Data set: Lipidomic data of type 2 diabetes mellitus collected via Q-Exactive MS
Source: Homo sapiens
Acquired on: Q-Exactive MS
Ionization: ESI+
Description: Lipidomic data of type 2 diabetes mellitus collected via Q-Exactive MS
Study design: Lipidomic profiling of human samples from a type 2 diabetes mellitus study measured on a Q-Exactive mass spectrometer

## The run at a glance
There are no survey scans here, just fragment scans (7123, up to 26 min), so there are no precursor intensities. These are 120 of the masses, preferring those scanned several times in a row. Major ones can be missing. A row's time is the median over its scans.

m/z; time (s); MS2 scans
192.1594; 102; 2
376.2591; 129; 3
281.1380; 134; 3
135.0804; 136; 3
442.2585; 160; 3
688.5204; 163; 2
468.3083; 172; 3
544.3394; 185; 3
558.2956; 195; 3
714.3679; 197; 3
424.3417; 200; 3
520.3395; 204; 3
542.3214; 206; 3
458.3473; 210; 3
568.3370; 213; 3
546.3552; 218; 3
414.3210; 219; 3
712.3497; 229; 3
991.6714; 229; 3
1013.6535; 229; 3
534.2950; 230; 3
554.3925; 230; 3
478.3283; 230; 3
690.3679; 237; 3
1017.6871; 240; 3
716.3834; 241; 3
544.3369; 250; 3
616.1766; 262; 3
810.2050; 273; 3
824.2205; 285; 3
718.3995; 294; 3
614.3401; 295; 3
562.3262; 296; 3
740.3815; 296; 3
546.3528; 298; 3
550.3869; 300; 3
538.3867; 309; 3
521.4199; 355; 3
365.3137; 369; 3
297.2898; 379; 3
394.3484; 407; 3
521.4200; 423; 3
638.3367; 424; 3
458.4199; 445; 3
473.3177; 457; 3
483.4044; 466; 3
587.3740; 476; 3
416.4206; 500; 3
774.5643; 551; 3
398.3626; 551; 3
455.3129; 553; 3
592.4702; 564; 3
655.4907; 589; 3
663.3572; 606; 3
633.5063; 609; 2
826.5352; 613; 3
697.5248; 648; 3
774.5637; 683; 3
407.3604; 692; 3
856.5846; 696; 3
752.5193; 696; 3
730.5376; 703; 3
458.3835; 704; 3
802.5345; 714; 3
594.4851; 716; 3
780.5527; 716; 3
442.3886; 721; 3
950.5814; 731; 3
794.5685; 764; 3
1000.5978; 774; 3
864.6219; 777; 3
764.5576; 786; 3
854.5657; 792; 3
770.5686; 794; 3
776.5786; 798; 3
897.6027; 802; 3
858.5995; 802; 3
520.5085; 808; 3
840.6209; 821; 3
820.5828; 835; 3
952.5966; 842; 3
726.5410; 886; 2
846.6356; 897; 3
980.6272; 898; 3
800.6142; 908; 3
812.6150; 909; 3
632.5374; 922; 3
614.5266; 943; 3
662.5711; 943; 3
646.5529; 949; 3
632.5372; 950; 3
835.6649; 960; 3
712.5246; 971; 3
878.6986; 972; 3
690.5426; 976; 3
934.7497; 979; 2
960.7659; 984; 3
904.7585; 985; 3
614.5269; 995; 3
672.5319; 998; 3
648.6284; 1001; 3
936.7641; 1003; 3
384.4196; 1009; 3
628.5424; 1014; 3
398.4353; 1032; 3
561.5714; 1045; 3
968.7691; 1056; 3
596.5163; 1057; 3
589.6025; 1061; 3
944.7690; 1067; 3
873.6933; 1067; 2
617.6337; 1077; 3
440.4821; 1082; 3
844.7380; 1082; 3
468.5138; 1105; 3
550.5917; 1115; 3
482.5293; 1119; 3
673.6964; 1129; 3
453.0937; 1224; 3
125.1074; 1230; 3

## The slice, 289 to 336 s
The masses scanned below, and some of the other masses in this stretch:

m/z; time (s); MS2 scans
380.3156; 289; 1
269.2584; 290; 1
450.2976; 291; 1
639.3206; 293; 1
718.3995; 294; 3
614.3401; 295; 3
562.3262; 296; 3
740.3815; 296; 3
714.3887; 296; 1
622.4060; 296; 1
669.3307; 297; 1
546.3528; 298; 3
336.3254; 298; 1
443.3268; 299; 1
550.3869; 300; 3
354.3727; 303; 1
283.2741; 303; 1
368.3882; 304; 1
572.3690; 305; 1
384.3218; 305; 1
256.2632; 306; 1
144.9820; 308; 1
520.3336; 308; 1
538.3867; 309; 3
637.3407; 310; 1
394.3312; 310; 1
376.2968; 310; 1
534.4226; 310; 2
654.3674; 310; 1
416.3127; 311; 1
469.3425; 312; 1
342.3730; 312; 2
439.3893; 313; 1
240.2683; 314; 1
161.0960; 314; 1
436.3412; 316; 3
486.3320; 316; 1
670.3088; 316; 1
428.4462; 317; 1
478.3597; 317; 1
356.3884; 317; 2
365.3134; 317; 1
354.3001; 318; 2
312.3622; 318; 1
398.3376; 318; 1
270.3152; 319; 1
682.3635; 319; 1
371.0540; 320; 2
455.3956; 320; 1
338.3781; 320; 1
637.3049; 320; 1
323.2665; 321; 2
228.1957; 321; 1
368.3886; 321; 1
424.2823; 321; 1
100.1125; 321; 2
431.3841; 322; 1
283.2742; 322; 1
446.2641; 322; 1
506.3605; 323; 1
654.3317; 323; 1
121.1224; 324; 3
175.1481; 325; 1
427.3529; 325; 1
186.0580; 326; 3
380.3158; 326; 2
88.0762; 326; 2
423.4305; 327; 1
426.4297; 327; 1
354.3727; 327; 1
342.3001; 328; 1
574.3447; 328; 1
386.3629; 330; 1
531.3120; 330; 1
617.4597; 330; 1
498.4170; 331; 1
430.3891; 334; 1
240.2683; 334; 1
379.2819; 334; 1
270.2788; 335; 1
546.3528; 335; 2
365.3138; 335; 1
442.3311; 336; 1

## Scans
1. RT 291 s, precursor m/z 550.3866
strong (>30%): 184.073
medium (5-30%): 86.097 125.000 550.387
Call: Lipid LPC 20:1 (C28H56NO7P, [M+H]+); chains and positions are not fixed.
Peak formulas, by exact mass: m/z 550.387 precursor; m/z 184.073 C5H15NO4P+; m/z 125.000 C2H6O4P+; m/z 86.097 C5H12N+

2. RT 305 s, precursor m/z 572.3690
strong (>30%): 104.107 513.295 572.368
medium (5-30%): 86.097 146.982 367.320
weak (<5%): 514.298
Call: This mass peaks at the same time as that of scan 1, and together they fit one molecule, C28H56NO7P, as [M+H]+ there and [M+Na]+ here. That would make the ion C28H56NNaO7P+.
Peak formulas, by exact mass: m/z 572.368 precursor; m/z 513.295 C25H47NaO7P+ (C3H9N lost); m/z 367.320 C23H43O3+; m/z 146.982 C2H5NaO4P+; m/z 104.107 C5H14NO+; m/z 86.097 C5H12N+

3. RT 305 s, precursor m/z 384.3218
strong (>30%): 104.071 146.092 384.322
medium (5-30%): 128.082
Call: Ion C21H42N3O3+, likely [M+H]+ of C21H41N3O3; structure open.
Ranked candidates for C21H41N3O3 [M+H]+: 0.15 CCCCCCCCCCCCCCCC(=O)NC(=N)N(C)CC(=O)OC (in silico); 0.85 not listed
Peak formulas, by exact mass: m/z 384.322 precursor; m/z 146.092 C5H12N3O2+; m/z 128.082 C5H10N3O+; m/z 104.071 C4H10NO2+

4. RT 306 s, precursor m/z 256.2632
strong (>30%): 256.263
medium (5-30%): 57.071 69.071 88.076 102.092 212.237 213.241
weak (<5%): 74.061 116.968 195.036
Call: Tentatively Palmitamide, CCCCCCCCCCCCCCCC(N)=O or a related isomer (C16H33NO, [M+H]+).
Peak formulas, by exact mass: m/z 256.263 precursor; m/z 212.237 C14H30N+ (C2H4O lost); m/z 102.092 C5H12NO+; m/z 88.076 C4H10NO+; m/z 74.061 C3H8NO+; m/z 69.071 C5H9+; m/z 57.071 C4H9+

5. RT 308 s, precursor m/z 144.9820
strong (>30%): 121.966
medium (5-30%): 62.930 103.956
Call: Reads as inorganic or metal-containing ion.

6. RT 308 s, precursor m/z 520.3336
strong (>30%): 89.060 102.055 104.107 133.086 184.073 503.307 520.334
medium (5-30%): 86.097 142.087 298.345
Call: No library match. Formula: undetermined. Low-mass fragments fit 142.087 C7H12NO2+, 133.086 C6H13O3+, 104.107 C5H14NO+, 102.055 C4H8NO2+, 89.060 C4H9O2+, 86.097 C5H12N+.

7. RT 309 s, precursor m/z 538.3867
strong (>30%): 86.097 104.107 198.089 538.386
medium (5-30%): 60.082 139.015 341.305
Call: Ion C27H57NO7P+, likely [M+H]+ of C27H56NO7P; structure open. Likely class: Glycerophospholipids.
Ranked candidates: 0.12 CCCCCCCCCCCCCCCCOCC(COP(=O)(OC)OCC[N+](C)(C)C)OC(C)=O as [M]+; 0.05 CCCCCCCCCCCCCCCCCC(=O)OCC(O)COP(=O)([O-])OCCC[N+](C)(C)C as [M+H]+; 0.03 CCCCCCCCCCCCCCCCCC(=O)OCC(COP(=O)(O)OCC[N+](C)(C)C)OC as [M+H]+; 0.80 not listed
Peak formulas, by exact mass: m/z 538.386 precursor; m/z 341.305 C21H41O3+; m/z 198.089 C6H17NO4P+; m/z 139.015 C3H8O4P+; m/z 104.107 C5H14NO+; m/z 86.097 C5H12N+; m/z 60.082 C3H10N+

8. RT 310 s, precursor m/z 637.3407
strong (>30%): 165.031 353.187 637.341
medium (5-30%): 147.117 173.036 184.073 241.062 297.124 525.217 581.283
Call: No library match. Formula: undetermined. Low-mass fragments fit 147.117 C11H15+.

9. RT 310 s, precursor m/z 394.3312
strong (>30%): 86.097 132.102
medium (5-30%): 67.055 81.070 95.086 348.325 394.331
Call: [M+H]+ of FA 18:2 amide of leucine, C24H43NO3; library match, given at the level the spectrum supports. Double-bond position and branching are not determined. Compound class: N-acyl amide.
Peak formulas, by exact mass: m/z 394.331 precursor; m/z 132.102 C6H14NO2+; m/z 95.086 C7H11+; m/z 86.097 C5H12N+; m/z 81.070 C6H9+; m/z 67.055 C5H7+

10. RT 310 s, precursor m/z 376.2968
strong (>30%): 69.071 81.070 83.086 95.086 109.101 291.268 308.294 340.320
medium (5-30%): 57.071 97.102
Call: Tentative composition C22H43KNO+. Another ion of the same compound would help confirm this.
Peak formulas, by exact mass: m/z 291.268 C20H35O+; m/z 109.101 C8H13+; m/z 97.102 C7H13+; m/z 95.086 C7H11+; m/z 83.086 C6H11+; m/z 81.070 C6H9+; m/z 69.071 C5H9+; m/z 57.071 C4H9+

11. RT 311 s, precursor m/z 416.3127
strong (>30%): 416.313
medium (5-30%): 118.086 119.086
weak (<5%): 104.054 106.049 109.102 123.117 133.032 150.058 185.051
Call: Elutes with scan 9, and together they fit one molecule, C24H43NO3, as [M+H]+ there and [M+Na]+ here. Tentatively the lipid FA 18:2 amide of leucine (C24H43NO3, [M+Na]+). Another ion of the same compound would help confirm this.
Peak formulas, by exact mass: m/z 416.313 precursor; m/z 123.117 C9H15+; m/z 119.086 C9H11+; m/z 118.086 C5H12NO2+; m/z 109.102 C8H13+

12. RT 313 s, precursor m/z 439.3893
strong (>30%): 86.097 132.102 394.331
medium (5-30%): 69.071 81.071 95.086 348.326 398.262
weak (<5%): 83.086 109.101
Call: Probably FA 20:2 amide of leucine, C26H47NO3, as [M+NH4]+.
Peak formulas, by exact mass: m/z 394.331 C24H44NO3+ (C2H7N lost); m/z 348.326 C23H42NO+ (C3H9NO2 lost); m/z 132.102 C6H14NO2+; m/z 109.101 C8H13+; m/z 95.086 C7H11+; m/z 86.097 C5H12N+; m/z 83.086 C6H11+; m/z 81.071 C6H9+; m/z 69.071 C5H9+

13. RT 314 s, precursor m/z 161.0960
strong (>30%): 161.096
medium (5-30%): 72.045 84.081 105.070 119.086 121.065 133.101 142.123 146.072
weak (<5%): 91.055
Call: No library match. Formula: undetermined. Losses from the precursor: CO to 133.101, C2H2O to 119.086. Low-mass fragments fit 121.065 C8H9O+, 119.086 C9H11+, 105.070 C8H9+, 91.055 C7H7+, 84.081 C5H10N+.

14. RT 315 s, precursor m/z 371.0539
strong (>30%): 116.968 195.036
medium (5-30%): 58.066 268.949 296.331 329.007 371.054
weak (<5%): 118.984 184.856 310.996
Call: Reads as metal adduct ion.

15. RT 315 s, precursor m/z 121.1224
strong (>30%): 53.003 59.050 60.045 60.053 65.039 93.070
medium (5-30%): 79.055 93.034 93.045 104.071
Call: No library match. Formula: undetermined.

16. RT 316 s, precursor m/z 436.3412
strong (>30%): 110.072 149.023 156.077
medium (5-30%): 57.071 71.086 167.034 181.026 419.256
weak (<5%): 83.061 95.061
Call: Ion formula C26H46NO4+; adduct and structure open. A better scan would help confirm this.

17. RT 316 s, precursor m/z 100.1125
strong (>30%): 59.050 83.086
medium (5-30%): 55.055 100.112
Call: Ion formula C6H14N+; adduct and structure open.

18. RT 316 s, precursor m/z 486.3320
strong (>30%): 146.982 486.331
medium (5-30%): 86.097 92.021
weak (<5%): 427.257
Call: Ion C24H50NNaO5P+, likely [M+Na]+ of C24H50NO5P; structure open.
Peak formulas, by exact mass: m/z 486.331 precursor; m/z 146.982 C2H5NaO4P+; m/z 86.097 C5H12N+

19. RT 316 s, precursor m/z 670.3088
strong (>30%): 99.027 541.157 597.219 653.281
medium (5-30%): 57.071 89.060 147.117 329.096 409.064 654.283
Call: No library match. Formula: undetermined. Low-mass fragments fit 147.117 C11H15+, 89.060 C4H9O2+.

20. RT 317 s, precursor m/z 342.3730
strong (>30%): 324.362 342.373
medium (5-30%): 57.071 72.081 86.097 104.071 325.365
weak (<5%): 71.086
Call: Ion C22H48NO+, likely [M+H]+ of C22H47NO; structure open.

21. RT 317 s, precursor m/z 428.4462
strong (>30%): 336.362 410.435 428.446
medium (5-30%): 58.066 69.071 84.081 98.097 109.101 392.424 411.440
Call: Ion C27H58NO2+, likely [M+H]+ of C27H57NO2; structure open.
Peak formulas, by exact mass: m/z 428.446 precursor; m/z 410.435 C27H56NO+ (H2O lost); m/z 109.101 C8H13+; m/z 98.097 C6H12N+; m/z 84.081 C5H10N+; m/z 69.071 C5H9+; m/z 58.066 C3H8N+

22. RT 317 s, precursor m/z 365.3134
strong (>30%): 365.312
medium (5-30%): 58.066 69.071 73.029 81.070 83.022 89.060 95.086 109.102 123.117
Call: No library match. Formula: undetermined. Low-mass fragments fit 123.117 C9H15+, 109.102 C8H13+, 95.086 C7H11+, 89.060 C4H9O2+, 81.070 C6H9+, 73.029 C3H5O2+, 69.071 C5H9+.

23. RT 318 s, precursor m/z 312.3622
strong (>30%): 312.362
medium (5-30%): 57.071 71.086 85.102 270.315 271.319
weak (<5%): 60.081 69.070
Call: Ion formula C21H46N+; adduct and structure open. Likely class: Organonitrogen compounds.
Peak formulas, by exact mass: m/z 312.362 precursor; m/z 85.102 C6H13+; m/z 71.086 C5H11+; m/z 69.070 C5H9+; m/z 60.081 C3H10N+; m/z 57.071 C4H9+

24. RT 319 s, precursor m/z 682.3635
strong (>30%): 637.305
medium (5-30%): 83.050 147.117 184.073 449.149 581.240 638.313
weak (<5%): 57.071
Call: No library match. Formula: undetermined. Low-mass fragments fit 147.117 C11H15+, 83.050 C5H7O+.

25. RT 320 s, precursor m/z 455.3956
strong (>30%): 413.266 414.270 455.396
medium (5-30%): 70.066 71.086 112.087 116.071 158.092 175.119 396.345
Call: Ion formula C25H51N4O3+; adduct and structure open. Likely class: Carboxylic acids and derivatives.
Peak formulas, by exact mass: m/z 455.396 precursor; m/z 175.119 C6H15N4O2+; m/z 158.092 C6H12N3O2+; m/z 116.071 C5H10NO2+; m/z 112.087 C5H10N3+; m/z 71.086 C5H11+; m/z 70.066 C4H8N+

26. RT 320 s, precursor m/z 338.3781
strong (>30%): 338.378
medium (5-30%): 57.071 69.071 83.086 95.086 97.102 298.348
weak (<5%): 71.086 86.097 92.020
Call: Ion C23H48N+, likely [M+H]+ of C23H47N; structure open.
Peak formulas, by exact mass: m/z 338.378 precursor; m/z 298.348 C20H44N+ (C3H4 lost); m/z 97.102 C7H13+; m/z 95.086 C7H11+; m/z 86.097 C5H12N+; m/z 83.086 C6H11+; m/z 71.086 C5H11+; m/z 69.071 C5H9+; m/z 57.071 C4H9+

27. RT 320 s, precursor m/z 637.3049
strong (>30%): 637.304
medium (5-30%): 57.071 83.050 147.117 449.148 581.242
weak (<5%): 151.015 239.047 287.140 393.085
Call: Ion C33H51O8P2+, likely [M+H]+ of C33H50O8P2; structure open.

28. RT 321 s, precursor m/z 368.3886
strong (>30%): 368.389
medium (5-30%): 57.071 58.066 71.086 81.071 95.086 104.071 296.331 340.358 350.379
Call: Ion C24H50NO+, likely [M+H]+ of C24H49NO; structure open.
Peak formulas, by exact mass: m/z 368.389 precursor; m/z 350.379 C24H48N+ (H2O lost); m/z 340.358 C22H46NO+ (C2H4 lost); m/z 296.331 C20H42N+ (C4H8O lost); m/z 95.086 C7H11+; m/z 81.071 C6H9+; m/z 71.086 C5H11+; m/z 58.066 C3H8N+; m/z 57.071 C4H9+

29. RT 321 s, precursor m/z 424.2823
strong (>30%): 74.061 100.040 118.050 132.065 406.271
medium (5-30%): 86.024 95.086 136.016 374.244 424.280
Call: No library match. Formula: undetermined. Low-mass fragments fit 132.065 C5H10NO3+, 118.050 C4H8NO3+, 100.040 C4H6NO2+, 95.086 C7H11+, 86.024 C3H4NO2+, 74.061 C3H8NO+.

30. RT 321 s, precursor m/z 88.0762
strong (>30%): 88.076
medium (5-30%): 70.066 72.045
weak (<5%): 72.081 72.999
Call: Ion C4H10NO+, likely [M+H]+ of C4H9NO; structure open.
Peak formulas, by exact mass: m/z 88.076 precursor; m/z 72.045 C3H6NO+ (CH4 lost); m/z 70.066 C4H8N+ (H2O lost)

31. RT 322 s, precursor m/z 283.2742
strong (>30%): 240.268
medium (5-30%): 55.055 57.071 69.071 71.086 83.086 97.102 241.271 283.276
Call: Ion C17H35N2O+, likely [M+H]+ of C17H34N2O; structure open.

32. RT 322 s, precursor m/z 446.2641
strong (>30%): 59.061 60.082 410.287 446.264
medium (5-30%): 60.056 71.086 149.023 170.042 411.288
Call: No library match. Formula: undetermined. Low-mass fragments fit 149.023 C8H5O3+, 71.086 C5H11+.

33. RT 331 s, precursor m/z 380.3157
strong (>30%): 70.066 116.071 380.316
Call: Tentatively the lipid FA 18:2 amide of valine (C23H41NO3, [M+H]+).
Peak formulas, by exact mass: m/z 380.316 precursor; m/z 116.071 C5H10NO2+; m/z 70.066 C4H8N+

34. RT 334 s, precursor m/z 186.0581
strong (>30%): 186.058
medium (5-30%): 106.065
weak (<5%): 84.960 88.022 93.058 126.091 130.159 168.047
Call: Tentative composition C8H12NO2S+.
Peak formulas, by exact mass: m/z 186.058 precursor; m/z 168.047 C8H10NOS+ (H2O lost); m/z 126.091 C7H12NO+ (COS lost); m/z 106.065 C7H8N+ (CH4O2S lost); m/z 93.058 C6H7N+•; m/z 88.022 C3H6NS+ (C5H6O2 lost)

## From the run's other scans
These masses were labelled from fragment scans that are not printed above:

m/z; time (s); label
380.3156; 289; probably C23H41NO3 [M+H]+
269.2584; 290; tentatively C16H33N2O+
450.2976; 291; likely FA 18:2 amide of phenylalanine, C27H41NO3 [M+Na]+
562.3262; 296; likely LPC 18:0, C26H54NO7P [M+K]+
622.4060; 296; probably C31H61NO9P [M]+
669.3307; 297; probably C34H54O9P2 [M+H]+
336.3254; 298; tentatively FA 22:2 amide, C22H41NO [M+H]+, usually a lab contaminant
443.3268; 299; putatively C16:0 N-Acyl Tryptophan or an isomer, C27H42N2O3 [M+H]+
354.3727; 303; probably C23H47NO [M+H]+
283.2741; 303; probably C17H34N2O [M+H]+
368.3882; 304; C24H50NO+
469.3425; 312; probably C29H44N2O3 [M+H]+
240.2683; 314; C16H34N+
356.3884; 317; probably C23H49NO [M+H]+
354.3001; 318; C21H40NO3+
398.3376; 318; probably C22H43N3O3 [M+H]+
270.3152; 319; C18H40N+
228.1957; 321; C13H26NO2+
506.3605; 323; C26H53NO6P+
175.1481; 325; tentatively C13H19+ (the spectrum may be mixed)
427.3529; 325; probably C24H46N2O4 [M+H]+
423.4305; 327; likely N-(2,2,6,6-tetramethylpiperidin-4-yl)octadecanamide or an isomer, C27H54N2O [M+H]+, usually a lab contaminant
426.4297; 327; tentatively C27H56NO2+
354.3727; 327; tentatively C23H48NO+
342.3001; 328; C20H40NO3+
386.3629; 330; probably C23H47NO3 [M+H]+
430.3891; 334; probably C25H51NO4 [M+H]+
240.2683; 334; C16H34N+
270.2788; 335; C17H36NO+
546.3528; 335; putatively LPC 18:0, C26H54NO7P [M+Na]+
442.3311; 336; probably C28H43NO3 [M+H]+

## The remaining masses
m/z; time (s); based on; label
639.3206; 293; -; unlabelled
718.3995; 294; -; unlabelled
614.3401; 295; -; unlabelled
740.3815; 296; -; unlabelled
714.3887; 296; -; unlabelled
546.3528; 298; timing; probably [M+Na]+ of the molecule that gives 562.3262 (likely LPC 18:0)
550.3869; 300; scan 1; LPC 20:1, C28H56NO7P [M+H]+
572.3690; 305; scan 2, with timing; probably [M+Na]+ of the molecule that gives 550.3869 (LPC 20:1)
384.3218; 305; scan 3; probably C21H41N3O3 [M+H]+
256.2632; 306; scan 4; tentatively Palmitamide or an isomer, C16H33NO [M+H]+, usually a lab contaminant
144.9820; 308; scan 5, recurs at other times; probably an inorganic or metal-containing ion (perhaps background, or a peak's tail)
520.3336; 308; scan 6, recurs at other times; unlabelled (perhaps background, or a peak's tail)
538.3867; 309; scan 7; probably C27H56NO7P [M+H]+
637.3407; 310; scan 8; unlabelled
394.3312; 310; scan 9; putatively FA 18:2 amide of leucine, C24H43NO3 [M+H]+
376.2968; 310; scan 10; tentatively C22H43KNO+
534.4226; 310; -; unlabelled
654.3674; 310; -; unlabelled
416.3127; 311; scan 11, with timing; probably [M+Na]+ of the molecule that gives 394.3312 (putatively FA 18:2 amide of leucine)
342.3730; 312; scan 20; probably C22H47NO [M+H]+
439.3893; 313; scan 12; likely FA 20:2 amide of leucine, C26H47NO3 [M+NH4]+
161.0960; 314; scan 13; unlabelled
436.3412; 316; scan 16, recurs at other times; probably C26H46NO4+ (perhaps background, or a peak's tail)
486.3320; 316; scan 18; probably C24H50NO5P [M+Na]+
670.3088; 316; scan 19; unlabelled
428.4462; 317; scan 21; probably C27H57NO2 [M+H]+
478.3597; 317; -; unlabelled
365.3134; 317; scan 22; unlabelled
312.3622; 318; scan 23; C21H46N+
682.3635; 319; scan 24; unlabelled
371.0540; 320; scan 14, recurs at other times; probably a metal adduct ion (perhaps background, or a peak's tail)
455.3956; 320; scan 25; C25H51N4O3+
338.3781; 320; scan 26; probably C23H47N [M+H]+
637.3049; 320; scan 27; probably C33H50O8P2 [M+H]+
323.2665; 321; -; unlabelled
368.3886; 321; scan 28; probably C24H49NO [M+H]+
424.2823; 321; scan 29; unlabelled
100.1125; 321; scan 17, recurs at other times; probably C6H14N+ (perhaps background, or a peak's tail)
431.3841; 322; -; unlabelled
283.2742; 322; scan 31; probably C17H34N2O [M+H]+
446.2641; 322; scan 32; unlabelled
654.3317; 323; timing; probably [M+NH4]+ of the molecule that gives 637.3049 (C33H50O8P2)
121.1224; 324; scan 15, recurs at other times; unlabelled (perhaps background, or a peak's tail)
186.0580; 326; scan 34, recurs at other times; tentatively C8H12NO2S+ (perhaps background, or a peak's tail)
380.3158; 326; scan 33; tentatively FA 18:2 amide of valine, C23H41NO3 [M+H]+
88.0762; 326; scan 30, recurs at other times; probably C4H9NO [M+H]+ (perhaps background, or a peak's tail)
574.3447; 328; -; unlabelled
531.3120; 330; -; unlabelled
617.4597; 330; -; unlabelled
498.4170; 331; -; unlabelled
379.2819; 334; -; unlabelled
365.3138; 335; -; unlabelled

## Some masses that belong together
- At 296 s, 2 masses probably come from one molecule, likely LPC 18:0 (C26H54NO7P): 562.3262 [M+K]+ and 546.3528 [M+Na]+.
- At 300 s, 2 masses probably come from one molecule, LPC 20:1 (C28H56NO7P): 550.3869 [M+H]+ and 572.3690 [M+Na]+.
- At 310 s, 2 masses probably come from one molecule, putatively FA 18:2 amide of leucine (C24H43NO3): 394.3312 [M+H]+ and 416.3127 [M+Na]+.
- At 320 s, 2 masses probably come from one molecule, C33H50O8P2: 637.3049 [M+H]+ and 654.3317 [M+NH4]+.